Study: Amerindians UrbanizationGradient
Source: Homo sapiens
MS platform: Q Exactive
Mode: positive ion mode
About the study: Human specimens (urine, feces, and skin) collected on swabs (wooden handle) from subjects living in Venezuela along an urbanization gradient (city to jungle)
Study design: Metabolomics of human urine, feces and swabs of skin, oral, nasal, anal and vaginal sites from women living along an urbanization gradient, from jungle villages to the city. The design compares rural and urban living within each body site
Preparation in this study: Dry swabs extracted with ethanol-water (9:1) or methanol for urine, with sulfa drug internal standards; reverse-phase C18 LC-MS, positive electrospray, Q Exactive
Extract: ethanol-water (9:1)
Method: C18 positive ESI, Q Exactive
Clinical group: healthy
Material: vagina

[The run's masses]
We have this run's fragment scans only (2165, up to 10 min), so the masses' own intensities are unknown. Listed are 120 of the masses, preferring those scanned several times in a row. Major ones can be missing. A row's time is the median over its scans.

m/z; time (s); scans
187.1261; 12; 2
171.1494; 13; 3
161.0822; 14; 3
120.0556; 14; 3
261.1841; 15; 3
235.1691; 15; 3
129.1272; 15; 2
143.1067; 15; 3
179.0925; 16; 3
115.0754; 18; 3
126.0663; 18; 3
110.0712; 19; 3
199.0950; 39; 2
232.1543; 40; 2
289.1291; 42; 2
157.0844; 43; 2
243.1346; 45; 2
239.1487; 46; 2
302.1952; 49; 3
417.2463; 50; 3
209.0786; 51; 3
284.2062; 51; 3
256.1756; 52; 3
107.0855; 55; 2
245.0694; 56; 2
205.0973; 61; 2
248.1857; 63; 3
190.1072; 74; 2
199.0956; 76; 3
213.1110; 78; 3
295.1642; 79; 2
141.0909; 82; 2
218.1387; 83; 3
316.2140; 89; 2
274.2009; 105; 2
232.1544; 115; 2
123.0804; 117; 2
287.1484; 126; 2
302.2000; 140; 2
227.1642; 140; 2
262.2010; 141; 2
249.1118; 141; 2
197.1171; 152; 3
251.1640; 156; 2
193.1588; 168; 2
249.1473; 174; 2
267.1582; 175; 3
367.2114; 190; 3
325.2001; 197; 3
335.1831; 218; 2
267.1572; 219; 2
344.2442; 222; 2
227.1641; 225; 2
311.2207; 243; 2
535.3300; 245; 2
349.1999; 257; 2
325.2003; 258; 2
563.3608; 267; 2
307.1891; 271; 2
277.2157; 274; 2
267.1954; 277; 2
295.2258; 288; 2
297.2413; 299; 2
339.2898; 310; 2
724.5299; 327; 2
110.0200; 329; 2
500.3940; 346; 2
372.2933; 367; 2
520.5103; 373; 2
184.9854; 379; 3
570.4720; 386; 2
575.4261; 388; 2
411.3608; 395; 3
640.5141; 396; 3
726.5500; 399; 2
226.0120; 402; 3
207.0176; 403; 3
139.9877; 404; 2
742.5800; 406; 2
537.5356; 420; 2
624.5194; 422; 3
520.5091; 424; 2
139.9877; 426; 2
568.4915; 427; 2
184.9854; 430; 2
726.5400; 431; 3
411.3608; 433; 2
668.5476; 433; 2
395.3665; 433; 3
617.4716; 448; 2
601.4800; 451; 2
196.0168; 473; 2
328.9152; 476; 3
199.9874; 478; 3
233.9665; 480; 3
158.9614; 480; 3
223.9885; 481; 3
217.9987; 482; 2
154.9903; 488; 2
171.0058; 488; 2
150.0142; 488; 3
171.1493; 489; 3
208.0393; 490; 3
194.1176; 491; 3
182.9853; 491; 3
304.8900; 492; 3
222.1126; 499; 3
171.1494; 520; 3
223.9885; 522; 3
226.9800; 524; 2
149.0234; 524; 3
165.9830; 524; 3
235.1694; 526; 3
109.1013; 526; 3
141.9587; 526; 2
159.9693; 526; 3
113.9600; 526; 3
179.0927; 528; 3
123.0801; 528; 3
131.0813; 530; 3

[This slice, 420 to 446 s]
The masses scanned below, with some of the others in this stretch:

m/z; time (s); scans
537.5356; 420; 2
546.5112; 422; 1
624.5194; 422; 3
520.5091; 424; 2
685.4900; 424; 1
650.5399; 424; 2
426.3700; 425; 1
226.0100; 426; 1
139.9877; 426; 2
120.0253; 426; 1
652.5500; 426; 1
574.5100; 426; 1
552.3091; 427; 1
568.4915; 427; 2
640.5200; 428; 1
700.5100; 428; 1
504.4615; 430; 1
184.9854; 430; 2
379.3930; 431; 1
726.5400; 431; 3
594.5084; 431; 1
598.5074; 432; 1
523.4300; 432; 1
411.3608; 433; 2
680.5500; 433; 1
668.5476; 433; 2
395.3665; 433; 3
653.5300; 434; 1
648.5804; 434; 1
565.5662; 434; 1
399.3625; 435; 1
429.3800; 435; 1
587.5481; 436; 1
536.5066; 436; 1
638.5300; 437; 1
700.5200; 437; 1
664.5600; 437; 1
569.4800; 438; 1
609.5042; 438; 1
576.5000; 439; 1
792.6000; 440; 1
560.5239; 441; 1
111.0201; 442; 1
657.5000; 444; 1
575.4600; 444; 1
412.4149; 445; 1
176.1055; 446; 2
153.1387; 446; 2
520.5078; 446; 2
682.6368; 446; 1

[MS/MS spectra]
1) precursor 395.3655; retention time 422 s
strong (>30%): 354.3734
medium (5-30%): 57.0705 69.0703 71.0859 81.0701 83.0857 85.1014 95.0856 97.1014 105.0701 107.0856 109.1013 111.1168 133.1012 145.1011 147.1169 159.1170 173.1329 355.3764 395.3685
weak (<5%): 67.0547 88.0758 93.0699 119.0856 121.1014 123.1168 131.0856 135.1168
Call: Ion formula C29H47+; adduct and structure open. A better scan would help confirm this. Much of the strong signal is not assigned to this ion.

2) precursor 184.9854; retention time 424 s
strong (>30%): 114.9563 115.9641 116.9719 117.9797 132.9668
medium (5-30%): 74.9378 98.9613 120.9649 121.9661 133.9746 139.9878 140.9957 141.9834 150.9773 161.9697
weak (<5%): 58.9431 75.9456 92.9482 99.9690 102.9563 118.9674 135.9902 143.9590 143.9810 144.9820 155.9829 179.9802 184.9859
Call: Reads as inorganic or metal-containing ion.

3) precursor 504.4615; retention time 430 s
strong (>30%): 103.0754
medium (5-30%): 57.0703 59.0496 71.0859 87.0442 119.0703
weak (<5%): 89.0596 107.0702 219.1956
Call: Tentative formulas, best first: C29H62NO5+, score 0.83. If right, neutral C29H58O5, [M+NH4]+. Assuming C29H62NO5+: peaks explained: 119.0703 C5H11O3+, 103.0754 C5H11O2+, 87.0442 C4H7O2+, 71.0859 C5H11+, 59.0496 C3H7O+, 57.0703 C4H9+.

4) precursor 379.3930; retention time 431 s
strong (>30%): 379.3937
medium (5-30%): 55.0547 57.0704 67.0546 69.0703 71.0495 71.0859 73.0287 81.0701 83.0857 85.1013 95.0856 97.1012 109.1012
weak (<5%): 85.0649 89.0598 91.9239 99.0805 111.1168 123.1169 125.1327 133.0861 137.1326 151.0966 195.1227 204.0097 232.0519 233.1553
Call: Ion formula C26H51O+; adduct and structure open.
Peaks: 55.0547 C4H7+; 57.0704 C4H9+; 67.0546 C5H7+; 69.0703 C5H9+; 71.0495 C4H7O+; 71.0859 C5H11+; 81.0701 C6H9+; 83.0857 C6H11+; 85.0649 C5H9O+; 85.1013 C6H13+; 95.0856 C7H11+; 97.1012 C7H13+; 109.1012 C8H13+; 111.1168 C8H15+; 123.1169 C9H15+; 379.3937 C26H51O+ (precursor)

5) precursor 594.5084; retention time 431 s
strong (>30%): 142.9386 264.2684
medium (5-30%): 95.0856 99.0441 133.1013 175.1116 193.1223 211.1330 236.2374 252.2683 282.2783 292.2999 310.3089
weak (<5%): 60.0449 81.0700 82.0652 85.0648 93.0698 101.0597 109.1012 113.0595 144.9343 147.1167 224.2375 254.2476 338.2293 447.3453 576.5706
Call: Best ion formula, uncertain: C36H68NO5+. A better scan would help confirm this.
Peaks: 81.0700 C6H9+; 95.0856 C7H11+; 99.0441 C5H7O2+; 101.0597 C5H9O2+; 113.0595 C6H9O2+; 175.1116 C12H15O+; 193.1223 C12H17O2+; 211.1330 C12H19O3+; 236.2374 C16H30N+; 252.2683 C17H34N+; 264.2684 C18H34N+; 282.2783 C18H36NO+; 292.2999 C20H38N+; 310.3089 C20H40NO+

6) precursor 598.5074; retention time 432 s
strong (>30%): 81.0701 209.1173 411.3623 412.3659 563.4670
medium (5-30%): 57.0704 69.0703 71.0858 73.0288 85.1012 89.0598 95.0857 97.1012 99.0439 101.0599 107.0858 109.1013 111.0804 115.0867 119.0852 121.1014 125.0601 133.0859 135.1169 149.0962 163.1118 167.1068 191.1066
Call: Best ion formula, uncertain: C35H68NO6+.
Peaks: 57.0704 C4H9+; 69.0703 C5H9+; 71.0858 C5H11+; 73.0288 C3H5O2+; 81.0701 C6H9+; 85.1012 C6H13+; 95.0857 C7H11+; 97.1012 C7H13+; 99.0439 C5H7O2+; 101.0599 C5H9O2+; 107.0858 C8H11+; 109.1013 C8H13+; 111.0804 C7H11O+; 119.0852 C9H11+; 125.0601 C7H9O2+; 135.1169 C10H15+; 149.0962 C10H13O+; 163.1118 C11H15O+; 167.1068 C10H15O2+; 191.1066 C12H15O2+; 209.1173 C12H17O3+; 563.4670 C35H63O5+

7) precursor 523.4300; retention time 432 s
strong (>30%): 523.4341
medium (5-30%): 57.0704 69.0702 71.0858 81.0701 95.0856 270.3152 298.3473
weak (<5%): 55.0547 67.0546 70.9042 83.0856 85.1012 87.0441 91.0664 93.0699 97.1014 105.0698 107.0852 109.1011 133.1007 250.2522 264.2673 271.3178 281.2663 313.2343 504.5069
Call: Fragments with one fitting formula: 109.1011 C8H13+, 107.0852 C8H11+, 105.0698 C8H9+, 97.1014 C7H13+, 95.0856 C7H11+, 93.0699 C7H9+, 87.0441 C4H7O2+, 85.1012 C6H13+, 83.0856 C6H11+, 81.0701 C6H9+, 71.0858 C5H11+, 69.0702 C5H9+, 67.0546 C5H7+, 57.0704 C4H9+, 55.0547 C4H7+.

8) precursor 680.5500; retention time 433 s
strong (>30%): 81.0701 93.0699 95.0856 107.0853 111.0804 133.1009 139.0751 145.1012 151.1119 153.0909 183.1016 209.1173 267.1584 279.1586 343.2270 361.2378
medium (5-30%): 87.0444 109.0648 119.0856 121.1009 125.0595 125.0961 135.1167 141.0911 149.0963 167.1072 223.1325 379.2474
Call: Tentative formulas, best first: C40H74NO7+, score 0.18. Fragments with one fitting formula: 145.1012 C11H13+, 135.1167 C10H15+, 119.0856 C9H11+, 107.0853 C8H11+, 95.0856 C7H11+, 93.0699 C7H9+, 87.0444 C4H7O2+, 81.0701 C6H9+.

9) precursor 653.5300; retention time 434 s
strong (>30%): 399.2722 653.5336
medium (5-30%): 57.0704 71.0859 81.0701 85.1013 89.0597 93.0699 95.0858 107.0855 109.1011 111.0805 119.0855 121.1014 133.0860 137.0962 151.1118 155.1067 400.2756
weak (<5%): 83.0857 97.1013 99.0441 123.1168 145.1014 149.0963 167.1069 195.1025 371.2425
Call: Tentative formulas, best first: C34H73N2O9+, score 0.13. Fragments with one fitting formula: 119.0855 C9H11+, 109.1011 C8H13+, 107.0855 C8H11+, 95.0858 C7H11+, 93.0699 C7H9+, 89.0597 C4H9O2+, 85.1013 C6H13+, 81.0701 C6H9+, 71.0859 C5H11+, 57.0704 C4H9+. Commonly read as 89.0597 (polyethylene glycol unit), though other structures fit.

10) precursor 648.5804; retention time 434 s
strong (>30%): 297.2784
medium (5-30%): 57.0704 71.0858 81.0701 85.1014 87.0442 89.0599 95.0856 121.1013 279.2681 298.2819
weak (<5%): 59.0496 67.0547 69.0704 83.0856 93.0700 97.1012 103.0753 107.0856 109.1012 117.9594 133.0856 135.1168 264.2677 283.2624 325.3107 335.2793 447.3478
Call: Fragments with one fitting formula: 95.0856 C7H11+, 89.0599 C4H9O2+, 87.0442 C4H7O2+, 85.1014 C6H13+, 81.0701 C6H9+, 71.0858 C5H11+, 57.0704 C4H9+.

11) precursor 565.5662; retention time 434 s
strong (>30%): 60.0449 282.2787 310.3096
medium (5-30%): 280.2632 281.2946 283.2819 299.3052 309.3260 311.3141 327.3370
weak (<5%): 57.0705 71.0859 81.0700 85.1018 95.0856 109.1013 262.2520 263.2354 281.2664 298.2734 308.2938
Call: [M+H]+ of C36H72N2O2; probably N-[2-(hexadecanoylamino)ethyl]octadecanamide, CCCCCCCCCCCCCCCCCC(=O)NCCNC(=O)CCCCCCCCCCCCCCC or a near isomer.
Peaks: 60.0449 C2H6NO+; 81.0700 C6H9+; 95.0856 C7H11+; 280.2632 C18H34NO+; 281.2946 C18H37N2+; 282.2787 C18H36NO+; 299.3052 C18H39N2O+; 309.3260 C20H41N2+; 310.3096 C20H40NO+; 327.3370 C20H43N2O+

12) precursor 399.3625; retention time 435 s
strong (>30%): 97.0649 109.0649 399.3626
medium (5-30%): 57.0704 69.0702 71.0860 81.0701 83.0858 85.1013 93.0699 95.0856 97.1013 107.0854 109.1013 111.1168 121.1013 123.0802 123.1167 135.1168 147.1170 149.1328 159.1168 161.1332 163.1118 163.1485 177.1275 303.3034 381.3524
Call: [M+H]+ of C28H46O; best candidate, uncertain: campest-4-en-3-one, CC(C)C(C)CCC(C)C1CCC2C3CCC4=CC(=O)CCC4(C)C3CCC12C.
Peaks: 57.0704 C4H9+; 69.0702 C5H9+; 71.0860 C5H11+; 81.0701 C6H9+; 83.0858 C6H11+; 85.1013 C6H13+; 93.0699 C7H9+; 95.0856 C7H11+; 97.0649 C6H9O+; 97.1013 C7H13+; 107.0854 C8H11+; 109.0649 C7H9O+; 109.1013 C8H13+; 111.1168 C8H15+; 123.1167 C9H15+; 135.1168 C10H15+; 147.1170 C11H15+; 149.1328 C11H17+; 159.1168 C12H15+; 161.1332 C12H17+; 163.1118 C11H15O+; 163.1485 C12H19+; 177.1275 C12H17O+; 303.3034 C22H39+; 381.3524 C28H45+; 399.3626 C28H47O+ (precursor)
Ranked candidates for C28H46O [M+H]+: campest-4-en-3-one, CC(C)C(C)CCC(C)C1CCC2C3CCC4=CC(=O)CCC4(C)C3CCC12C (0.67); CCC(C)CCCC(C)C1CCC2C3CCC4=CC(=O)CCC4(C)C3CCC12C (0.03); something else (0.30)

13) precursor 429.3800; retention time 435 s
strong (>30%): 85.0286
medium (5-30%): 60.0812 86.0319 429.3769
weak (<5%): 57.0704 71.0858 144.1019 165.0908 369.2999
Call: Tentative formulas, best first: C23H49N4O3+, score 0.42. Fragments with one fitting formula: 85.0286 C4H5O2+, 60.0812 C3H10N+. Commonly read as 85.0286 (the acylcarnitine marker), though other structures fit.

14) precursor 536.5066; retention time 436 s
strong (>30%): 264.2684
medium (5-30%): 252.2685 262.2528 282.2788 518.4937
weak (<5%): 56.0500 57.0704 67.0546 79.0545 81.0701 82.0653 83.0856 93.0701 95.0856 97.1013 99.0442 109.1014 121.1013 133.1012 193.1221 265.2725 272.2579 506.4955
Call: Fragments are those of a ceramide. Mass fits Cer 18:1;O2/16:1, C34H65NO3, as [M+H]+.
Peaks: 81.0701 C6H9+; 82.0653 C5H8N+; 95.0856 C7H11+; 252.2685 C17H34N+; 262.2528 C18H32N+; 264.2684 C18H34N+; 282.2788 C18H36NO+; 518.4937 C34H64NO2+

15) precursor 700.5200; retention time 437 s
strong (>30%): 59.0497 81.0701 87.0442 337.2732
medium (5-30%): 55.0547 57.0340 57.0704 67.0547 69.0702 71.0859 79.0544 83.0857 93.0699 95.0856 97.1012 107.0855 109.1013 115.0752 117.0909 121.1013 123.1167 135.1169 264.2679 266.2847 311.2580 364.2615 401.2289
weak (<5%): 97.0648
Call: Fragments with one fitting formula: 135.1169 C10H15+, 123.1167 C9H15+, 109.1013 C8H13+, 107.0855 C8H11+, 97.1012 C7H13+, 95.0856 C7H11+, 93.0699 C7H9+, 87.0442 C4H7O2+, 83.0857 C6H11+, 81.0701 C6H9+, 79.0544 C6H7+, 71.0859 C5H11+, 69.0702 C5H9+, 67.0547 C5H7+, 59.0497 C3H7O+, 57.0704 C4H9+, 57.0340 C3H5O+, 55.0547 C4H7+.

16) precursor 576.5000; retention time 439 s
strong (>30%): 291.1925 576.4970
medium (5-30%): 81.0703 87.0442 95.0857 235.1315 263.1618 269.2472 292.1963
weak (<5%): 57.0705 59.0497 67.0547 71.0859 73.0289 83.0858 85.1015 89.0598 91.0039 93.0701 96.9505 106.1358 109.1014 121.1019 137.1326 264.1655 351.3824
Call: A weak lead: Cer 34:1;O3, C34H67NO4, [M+Na]+. Another ion of the same compound would help confirm this.
Peaks: 57.0705 C4H9+; 59.0497 C3H7O+; 67.0547 C5H7+; 71.0859 C5H11+; 73.0289 C3H5O2+; 81.0703 C6H9+; 83.0858 C6H11+; 85.1015 C6H13+; 87.0442 C4H7O2+; 93.0701 C7H9+; 95.0857 C7H11+; 109.1014 C8H13+; 137.1326 C10H17+; 263.1618 C14H24NaO3+; 269.2472 C17H33O2+; 291.1925 C16H28NaO3+; 576.4970 C34H67NNaO4+ (precursor)

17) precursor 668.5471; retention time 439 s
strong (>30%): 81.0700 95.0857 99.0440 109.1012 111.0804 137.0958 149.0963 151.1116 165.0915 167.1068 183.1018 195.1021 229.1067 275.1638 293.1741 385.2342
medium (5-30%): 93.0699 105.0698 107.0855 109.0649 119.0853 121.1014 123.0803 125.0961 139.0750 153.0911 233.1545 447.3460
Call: Tentative formulas, best first: C39H74NO7+, score 0.62. Assuming C39H74NO7+: peaks explained: 293.1741 C17H25O4+, 275.1638 C17H23O3+, 233.1545 C15H21O2+, 229.1067 C11H17O5+, 195.1021 C11H15O3+, 183.1018 C10H15O3+, 167.1068 C10H15O2+, 165.0915 C10H13O2+, 153.0911 C9H13O2+, 151.1116 C10H15O+, 149.0963 C10H13O+, 139.0750 C8H11O2+, 137.0958 C9H13O+, 119.0853 C9H11+, 111.0804 C7H11O+, 109.1012 C8H13+, 109.0649 C7H9O+, 107.0855 C8H11+, 105.0698 C8H9+, 99.0440 C5H7O2+, 95.0857 C7H11+, 93.0699 C7H9+, 81.0700 C6H9+.

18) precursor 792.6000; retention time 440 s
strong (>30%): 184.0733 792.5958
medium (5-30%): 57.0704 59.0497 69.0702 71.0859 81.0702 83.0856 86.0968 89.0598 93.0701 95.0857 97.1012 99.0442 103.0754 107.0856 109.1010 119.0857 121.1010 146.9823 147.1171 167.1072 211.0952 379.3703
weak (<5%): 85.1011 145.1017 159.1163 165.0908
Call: Fragments with one fitting formula: 147.1171 C11H15+, 119.0857 C9H11+, 109.1010 C8H13+, 107.0856 C8H11+, 97.1012 C7H13+, 95.0857 C7H11+, 93.0701 C7H9+, 89.0598 C4H9O2+, 86.0968 C5H12N+, 83.0856 C6H11+, 81.0702 C6H9+, 71.0859 C5H11+, 69.0702 C5H9+, 59.0497 C3H7O+, 57.0704 C4H9+.

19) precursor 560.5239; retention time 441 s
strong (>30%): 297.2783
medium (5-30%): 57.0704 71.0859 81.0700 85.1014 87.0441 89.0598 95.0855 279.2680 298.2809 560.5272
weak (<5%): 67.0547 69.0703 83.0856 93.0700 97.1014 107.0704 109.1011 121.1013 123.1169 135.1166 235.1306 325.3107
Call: Tentative formulas, best first: C33H70NO5+, score 0.45. Fragments with one fitting formula: 95.0855 C7H11+, 89.0598 C4H9O2+, 87.0441 C4H7O2+, 85.1014 C6H13+, 81.0700 C6H9+, 71.0859 C5H11+, 57.0704 C4H9+.

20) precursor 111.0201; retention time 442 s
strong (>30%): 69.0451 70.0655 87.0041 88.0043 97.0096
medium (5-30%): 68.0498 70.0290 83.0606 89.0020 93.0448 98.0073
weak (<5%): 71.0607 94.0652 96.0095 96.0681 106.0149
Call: No annotation.

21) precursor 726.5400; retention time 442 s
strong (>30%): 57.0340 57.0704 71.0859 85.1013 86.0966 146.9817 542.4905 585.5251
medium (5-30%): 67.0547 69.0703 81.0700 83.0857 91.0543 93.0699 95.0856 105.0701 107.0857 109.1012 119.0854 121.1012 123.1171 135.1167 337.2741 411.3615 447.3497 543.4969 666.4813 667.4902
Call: Best ion formula, uncertain: C41H77NO7P+.
Peaks: 57.0340 C3H5O+; 57.0704 C4H9+; 67.0547 C5H7+; 69.0703 C5H9+; 71.0859 C5H11+; 81.0700 C6H9+; 83.0857 C6H11+; 85.1013 C6H13+; 86.0966 C5H12N+; 91.0543 C7H7+; 93.0699 C7H9+; 95.0856 C7H11+; 105.0701 C8H9+; 107.0857 C8H11+; 109.1012 C8H13+; 119.0854 C9H11+; 123.1171 C9H15+; 135.1167 C10H15+; 337.2741 C21H37O3+; 411.3615 C29H47O+; 447.3497 C28H47O4+; 585.5251 C39H69O3+; 667.4902 C38H70NO6P+•

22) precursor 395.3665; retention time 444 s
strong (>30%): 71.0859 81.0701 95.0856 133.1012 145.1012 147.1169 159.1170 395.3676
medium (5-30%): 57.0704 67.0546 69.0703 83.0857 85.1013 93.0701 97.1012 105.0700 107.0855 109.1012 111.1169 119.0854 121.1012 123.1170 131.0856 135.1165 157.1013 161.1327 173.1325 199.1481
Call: C29H47+; most likely C29H50O2 as [M+H-2H2O]+. No structure assigned.
Peaks: 57.0704 C4H9+; 67.0546 C5H7+; 69.0703 C5H9+; 71.0859 C5H11+; 81.0701 C6H9+; 83.0857 C6H11+; 85.1013 C6H13+; 93.0701 C7H9+; 95.0856 C7H11+; 97.1012 C7H13+; 105.0700 C8H9+; 107.0855 C8H11+; 109.1012 C8H13+; 111.1169 C8H15+; 119.0854 C9H11+; 123.1170 C9H15+; 131.0856 C10H11+; 135.1165 C10H15+; 145.1012 C11H13+; 147.1169 C11H15+; 157.1013 C12H13+; 159.1170 C12H15+; 161.1327 C12H17+; 173.1325 C13H17+; 199.1481 C15H19+; 395.3676 C29H47+ (precursor)

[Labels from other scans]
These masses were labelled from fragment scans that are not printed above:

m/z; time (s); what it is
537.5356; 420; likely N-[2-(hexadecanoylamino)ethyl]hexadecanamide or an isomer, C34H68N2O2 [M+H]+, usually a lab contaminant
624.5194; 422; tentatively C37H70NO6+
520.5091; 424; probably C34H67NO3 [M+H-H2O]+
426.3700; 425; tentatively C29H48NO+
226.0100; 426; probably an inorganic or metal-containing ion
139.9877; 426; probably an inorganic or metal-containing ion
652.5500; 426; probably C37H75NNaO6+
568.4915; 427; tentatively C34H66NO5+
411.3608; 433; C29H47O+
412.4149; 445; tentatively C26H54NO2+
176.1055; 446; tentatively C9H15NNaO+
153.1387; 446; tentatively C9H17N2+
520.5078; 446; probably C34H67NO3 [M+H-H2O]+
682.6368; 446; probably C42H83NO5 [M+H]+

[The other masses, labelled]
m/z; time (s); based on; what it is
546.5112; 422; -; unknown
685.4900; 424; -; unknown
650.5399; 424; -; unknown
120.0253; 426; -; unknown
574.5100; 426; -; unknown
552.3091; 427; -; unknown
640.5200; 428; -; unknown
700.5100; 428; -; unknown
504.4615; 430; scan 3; unknown
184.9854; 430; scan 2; probably an inorganic or metal-containing ion
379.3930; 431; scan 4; C26H51O+
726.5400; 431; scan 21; tentatively C41H77NO7P+
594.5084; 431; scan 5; tentatively C36H68NO5+
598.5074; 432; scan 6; tentatively C35H68NO6+
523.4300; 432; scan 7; unknown
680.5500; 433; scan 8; unknown
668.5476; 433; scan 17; unknown
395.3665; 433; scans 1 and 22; probably C29H50O2 [M+H-2H2O]+
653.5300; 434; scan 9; unknown
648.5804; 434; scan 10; unknown
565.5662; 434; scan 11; likely N-[2-(hexadecanoylamino)ethyl]octadecanamide or an isomer, C36H72N2O2 [M+H]+, usually a lab contaminant
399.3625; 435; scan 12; tentatively campest-4-en-3-one, C28H46O [M+H]+
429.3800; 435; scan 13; unknown
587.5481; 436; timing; probably [M+Na]+ of the molecule that gives 565.5662 (likely N-[2-(hexadecanoylamino)ethyl]octadecanamide or an isomer), usually a lab contaminant
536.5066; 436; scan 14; Cer 18:1;O2/16:1, C34H65NO3 [M+H]+
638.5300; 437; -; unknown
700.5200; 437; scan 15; unknown
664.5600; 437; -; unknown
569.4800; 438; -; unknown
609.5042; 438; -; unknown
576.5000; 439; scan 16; tentatively Cer 34:1;O3, C34H67NO4 [M+Na]+
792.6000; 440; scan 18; unknown
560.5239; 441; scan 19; unknown
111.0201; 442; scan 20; unknown
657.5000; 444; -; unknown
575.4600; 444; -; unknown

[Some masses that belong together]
- At 434 s, 2 masses probably come from one molecule, likely N-[2-(hexadecanoylamino)ethyl]octadecanamide or an isomer (C36H72N2O2), usually a lab contaminant: 565.5662 [M+H]+ and 587.5481 [M+Na]+.